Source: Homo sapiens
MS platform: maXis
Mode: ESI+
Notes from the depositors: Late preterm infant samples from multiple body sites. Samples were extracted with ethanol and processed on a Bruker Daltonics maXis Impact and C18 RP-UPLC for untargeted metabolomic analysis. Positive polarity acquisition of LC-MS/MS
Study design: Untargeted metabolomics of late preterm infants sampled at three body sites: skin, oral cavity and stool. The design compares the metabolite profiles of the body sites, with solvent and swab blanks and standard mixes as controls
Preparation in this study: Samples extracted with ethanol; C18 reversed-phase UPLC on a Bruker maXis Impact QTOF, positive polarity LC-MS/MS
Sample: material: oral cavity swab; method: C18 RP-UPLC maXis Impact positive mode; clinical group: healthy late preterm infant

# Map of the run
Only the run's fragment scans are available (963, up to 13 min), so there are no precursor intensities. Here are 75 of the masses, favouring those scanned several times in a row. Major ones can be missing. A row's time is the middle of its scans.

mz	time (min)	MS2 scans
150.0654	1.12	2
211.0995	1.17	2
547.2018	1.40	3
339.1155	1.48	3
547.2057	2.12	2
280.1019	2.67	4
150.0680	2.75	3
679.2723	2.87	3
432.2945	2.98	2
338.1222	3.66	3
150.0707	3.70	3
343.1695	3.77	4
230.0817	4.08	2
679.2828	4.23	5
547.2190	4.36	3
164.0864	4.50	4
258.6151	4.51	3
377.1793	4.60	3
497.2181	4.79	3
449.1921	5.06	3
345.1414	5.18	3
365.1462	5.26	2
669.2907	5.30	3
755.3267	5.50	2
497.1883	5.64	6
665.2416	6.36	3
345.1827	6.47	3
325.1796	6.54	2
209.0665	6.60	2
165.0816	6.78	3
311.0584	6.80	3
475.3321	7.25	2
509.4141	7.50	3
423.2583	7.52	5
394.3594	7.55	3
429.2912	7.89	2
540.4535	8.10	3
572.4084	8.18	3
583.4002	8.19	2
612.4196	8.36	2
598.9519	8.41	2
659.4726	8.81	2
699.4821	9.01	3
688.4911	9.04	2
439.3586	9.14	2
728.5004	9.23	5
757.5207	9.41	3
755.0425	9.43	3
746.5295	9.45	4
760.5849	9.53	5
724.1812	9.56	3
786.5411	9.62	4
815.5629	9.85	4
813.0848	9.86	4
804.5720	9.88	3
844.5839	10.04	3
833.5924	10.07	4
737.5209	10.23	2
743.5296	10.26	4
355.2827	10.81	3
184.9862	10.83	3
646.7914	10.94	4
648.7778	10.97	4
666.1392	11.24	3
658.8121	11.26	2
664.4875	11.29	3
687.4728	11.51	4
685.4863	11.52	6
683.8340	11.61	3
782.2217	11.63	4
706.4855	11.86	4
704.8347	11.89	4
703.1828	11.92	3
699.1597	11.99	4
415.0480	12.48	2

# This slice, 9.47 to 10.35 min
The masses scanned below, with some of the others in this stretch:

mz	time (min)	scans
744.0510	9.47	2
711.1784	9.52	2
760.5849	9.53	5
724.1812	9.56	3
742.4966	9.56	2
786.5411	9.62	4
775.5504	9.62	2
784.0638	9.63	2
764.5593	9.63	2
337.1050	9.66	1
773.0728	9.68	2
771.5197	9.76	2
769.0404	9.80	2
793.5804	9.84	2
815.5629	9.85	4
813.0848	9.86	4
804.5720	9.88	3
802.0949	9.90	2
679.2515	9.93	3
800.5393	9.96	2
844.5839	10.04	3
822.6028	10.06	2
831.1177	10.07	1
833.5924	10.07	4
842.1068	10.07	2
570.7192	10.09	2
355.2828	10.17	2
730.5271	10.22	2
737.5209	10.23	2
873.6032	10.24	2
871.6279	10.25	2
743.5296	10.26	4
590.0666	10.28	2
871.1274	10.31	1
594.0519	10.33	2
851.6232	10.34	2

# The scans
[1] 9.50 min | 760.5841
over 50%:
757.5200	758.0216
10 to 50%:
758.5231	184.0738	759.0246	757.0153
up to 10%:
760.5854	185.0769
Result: Composition C42H83NO8P+; not identified further. Some main peaks are unassigned, so the spectrum may be mixed.

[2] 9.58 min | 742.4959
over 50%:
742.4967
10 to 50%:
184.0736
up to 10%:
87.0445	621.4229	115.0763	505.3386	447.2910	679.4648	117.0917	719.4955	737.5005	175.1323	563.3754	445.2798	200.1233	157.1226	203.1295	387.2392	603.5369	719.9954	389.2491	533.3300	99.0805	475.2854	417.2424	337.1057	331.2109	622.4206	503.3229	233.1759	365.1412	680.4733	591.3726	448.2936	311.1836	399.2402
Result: By mass alone: 87.0445 C4H7O2+. Tentative formulas, best first: C40H72NO9S+, score 0.11. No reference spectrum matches.

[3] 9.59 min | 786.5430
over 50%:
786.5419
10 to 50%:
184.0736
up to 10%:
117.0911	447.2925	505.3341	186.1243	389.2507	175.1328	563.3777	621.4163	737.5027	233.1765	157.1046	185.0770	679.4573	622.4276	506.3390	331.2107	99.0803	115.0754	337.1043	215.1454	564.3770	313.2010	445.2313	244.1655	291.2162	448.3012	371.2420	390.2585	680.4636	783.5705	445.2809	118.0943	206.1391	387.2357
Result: Best ion formula, uncertain: C44H78NNaO7P+. Another ion of the same compound would help confirm this.
Peak assignments:
117.0911: C6H13O2+
175.1328: C9H19O3+
186.1243: C11H17NNa+
233.1765: C12H25O4+
786.5419: C44H78NNaO7P+ (precursor)

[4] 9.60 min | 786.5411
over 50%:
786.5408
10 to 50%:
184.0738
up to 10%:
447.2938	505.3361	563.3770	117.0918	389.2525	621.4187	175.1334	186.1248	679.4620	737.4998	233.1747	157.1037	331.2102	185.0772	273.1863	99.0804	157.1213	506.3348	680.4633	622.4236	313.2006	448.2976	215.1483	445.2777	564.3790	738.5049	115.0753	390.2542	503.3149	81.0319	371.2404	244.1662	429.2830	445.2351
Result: Best ion formula, uncertain: C44H78NNaO7P+. Another ion of the same compound would help confirm this.
Peak assignments:
99.0804: C6H11O+
117.0918: C6H13O2+
157.1213: C9H17O2+
175.1334: C9H19O3+
186.1248: C11H17NNa+
233.1747: C12H25O4+
786.5408: C44H78NNaO7P+ (precursor)

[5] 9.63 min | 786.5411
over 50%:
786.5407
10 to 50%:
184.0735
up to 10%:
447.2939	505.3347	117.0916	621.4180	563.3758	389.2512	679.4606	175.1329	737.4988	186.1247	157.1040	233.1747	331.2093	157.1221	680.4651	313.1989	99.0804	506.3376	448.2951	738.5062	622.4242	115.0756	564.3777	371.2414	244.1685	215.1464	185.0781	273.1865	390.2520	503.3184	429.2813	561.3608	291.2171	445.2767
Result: Best ion formula, uncertain: C44H78NNaO7P+. Another ion of the same compound would help confirm this.
Peak assignments:
99.0804: C6H11O+
115.0756: C6H11O2+
117.0916: C6H13O2+
157.1221: C9H17O2+
175.1329: C9H19O3+
186.1247: C11H17NNa+
233.1747: C12H25O4+
273.1865: C18H25O2+
503.3184: C26H48O7P+
786.5407: C44H78NNaO7P+ (precursor)

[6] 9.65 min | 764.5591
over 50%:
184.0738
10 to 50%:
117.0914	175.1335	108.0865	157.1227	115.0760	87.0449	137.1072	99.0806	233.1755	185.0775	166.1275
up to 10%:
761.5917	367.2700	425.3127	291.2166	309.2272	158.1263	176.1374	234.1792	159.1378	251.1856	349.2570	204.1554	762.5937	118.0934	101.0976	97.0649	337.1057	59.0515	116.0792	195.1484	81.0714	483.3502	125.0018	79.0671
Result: Level 3: PC O-36:6 | C44H78NO7P | [M+H]+. Only the total of carbons and double bonds is known.
Peak assignments:
87.0449: C4H7O2+
99.0806: C6H11O+
115.0760: C6H11O2+
117.0914: C6H13O2+
157.1227: C9H17O2+
175.1335: C9H19O3+
184.0738: C5H15NO4P+
233.1755: C12H25O4+

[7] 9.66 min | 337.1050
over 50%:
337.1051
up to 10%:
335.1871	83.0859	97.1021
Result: Best ion formula, uncertain: C18H18NaO5+. A better scan would help confirm this.
Peak assignments:
83.0859: C6H11+
97.1021: C7H13+
337.1051: C18H18NaO5+ (precursor)

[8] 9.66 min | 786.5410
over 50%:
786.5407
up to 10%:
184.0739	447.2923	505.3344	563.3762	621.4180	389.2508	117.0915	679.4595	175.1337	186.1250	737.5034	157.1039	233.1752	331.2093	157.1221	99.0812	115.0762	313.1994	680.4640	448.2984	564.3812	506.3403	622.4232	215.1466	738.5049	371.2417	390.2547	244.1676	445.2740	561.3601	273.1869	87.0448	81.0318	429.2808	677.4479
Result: Elutes with scan 6, and the two masses fit one molecule, C44H78NO7P, as [M+H]+ there and [M+Na]+ here. That would make the ion C44H78NNaO7P+.
Peak assignments:
87.0448: C4H7O2+
99.0812: C6H11O+
115.0762: C6H11O2+
117.0915: C6H13O2+
157.1221: C9H17O2+
175.1337: C9H19O3+
186.1250: C11H17NNa+
233.1752: C12H25O4+
273.1869: C18H25O2+
786.5407: C44H78NNaO7P+ (precursor)

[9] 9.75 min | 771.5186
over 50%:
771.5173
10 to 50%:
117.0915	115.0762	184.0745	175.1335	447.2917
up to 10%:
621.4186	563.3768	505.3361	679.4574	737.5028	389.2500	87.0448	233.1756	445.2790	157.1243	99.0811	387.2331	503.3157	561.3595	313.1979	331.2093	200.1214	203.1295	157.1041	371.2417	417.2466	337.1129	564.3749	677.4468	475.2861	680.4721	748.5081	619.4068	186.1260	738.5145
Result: By mass alone: 157.1243 C9H17O2+, 87.0448 C4H7O2+. No formula scored well. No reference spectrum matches.

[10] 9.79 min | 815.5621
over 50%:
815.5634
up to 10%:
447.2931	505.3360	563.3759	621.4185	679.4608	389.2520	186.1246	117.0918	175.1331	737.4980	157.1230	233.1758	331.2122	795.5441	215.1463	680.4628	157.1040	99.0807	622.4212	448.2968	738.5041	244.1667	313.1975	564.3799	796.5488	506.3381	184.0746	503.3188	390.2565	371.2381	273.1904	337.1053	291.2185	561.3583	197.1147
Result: Best ion formula, uncertain: C46H81NaO8P+. Another ion of the same compound would help confirm this.

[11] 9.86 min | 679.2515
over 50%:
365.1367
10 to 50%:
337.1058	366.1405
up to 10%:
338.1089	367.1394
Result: Tentative formulas, best first: C40H39O10+, score 0.12. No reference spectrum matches.

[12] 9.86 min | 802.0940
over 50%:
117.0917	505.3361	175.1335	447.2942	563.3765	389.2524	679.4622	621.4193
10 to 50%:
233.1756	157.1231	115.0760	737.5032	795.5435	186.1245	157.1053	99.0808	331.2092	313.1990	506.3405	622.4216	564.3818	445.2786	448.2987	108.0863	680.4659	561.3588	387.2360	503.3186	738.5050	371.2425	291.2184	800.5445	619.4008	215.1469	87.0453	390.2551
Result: By mass alone: 87.0453 C4H7O2+. No formula scored well. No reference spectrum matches.

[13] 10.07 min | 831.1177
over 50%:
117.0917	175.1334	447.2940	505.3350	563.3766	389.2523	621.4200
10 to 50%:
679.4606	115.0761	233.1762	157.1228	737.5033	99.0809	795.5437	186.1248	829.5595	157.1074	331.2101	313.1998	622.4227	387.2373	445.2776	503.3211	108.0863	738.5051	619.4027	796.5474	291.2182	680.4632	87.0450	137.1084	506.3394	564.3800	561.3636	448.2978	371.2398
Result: By mass alone: 137.1084 C8H13N2+, 87.0450 C4H7O2+. No formula scored well. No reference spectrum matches.

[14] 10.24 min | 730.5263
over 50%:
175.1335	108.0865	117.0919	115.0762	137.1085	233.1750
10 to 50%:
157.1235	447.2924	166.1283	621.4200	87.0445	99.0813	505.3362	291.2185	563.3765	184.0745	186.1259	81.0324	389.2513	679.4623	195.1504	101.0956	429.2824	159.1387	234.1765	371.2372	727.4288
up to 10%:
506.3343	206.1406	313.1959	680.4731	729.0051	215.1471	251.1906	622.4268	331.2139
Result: By mass alone: 137.1085 C8H13N2+, 87.0445 C4H7O2+. No formula scored well. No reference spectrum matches.

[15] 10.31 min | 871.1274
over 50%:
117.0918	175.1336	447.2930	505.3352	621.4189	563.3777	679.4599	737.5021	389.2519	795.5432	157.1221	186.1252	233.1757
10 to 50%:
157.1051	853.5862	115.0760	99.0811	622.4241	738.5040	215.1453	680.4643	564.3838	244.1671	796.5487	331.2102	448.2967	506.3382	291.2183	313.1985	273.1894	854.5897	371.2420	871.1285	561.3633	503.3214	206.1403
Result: No formula scored well. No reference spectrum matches.

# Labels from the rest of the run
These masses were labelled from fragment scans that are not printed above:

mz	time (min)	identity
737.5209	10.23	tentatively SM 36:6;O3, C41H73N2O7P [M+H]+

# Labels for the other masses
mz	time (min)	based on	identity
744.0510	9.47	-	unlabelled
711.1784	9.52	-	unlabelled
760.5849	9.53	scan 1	probably C42H83NO8P+ (the spectrum may be mixed)
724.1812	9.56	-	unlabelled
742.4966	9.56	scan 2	unlabelled
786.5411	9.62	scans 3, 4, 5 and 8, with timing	probably [M+Na]+ of the molecule that gives 764.5593 (PC O-36:6)
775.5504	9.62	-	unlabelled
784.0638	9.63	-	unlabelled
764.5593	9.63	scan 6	PC O-36:6, C44H78NO7P [M+H]+
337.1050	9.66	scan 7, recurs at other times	tentatively C18H18NaO5+ (perhaps background, or a peak's tail)
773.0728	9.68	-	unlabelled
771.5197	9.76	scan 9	unlabelled
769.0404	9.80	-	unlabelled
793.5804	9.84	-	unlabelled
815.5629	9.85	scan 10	tentatively C46H81NaO8P+
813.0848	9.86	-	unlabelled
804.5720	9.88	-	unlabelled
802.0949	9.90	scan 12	unlabelled
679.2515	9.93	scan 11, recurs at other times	unlabelled (perhaps background, or a peak's tail)
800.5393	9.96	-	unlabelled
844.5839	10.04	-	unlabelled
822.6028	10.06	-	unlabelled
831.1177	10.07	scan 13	unlabelled
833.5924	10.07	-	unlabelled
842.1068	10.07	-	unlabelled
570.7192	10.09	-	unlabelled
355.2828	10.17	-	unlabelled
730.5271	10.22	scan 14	unlabelled
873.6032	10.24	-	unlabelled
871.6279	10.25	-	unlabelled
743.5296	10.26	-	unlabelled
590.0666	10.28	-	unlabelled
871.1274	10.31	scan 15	unlabelled
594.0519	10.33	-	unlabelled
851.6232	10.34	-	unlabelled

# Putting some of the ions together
- At 9.63 min, 2 masses probably come from one molecule, PC O-36:6 (C44H78NO7P): 764.5593 [M+H]+ and 786.5411 [M+Na]+.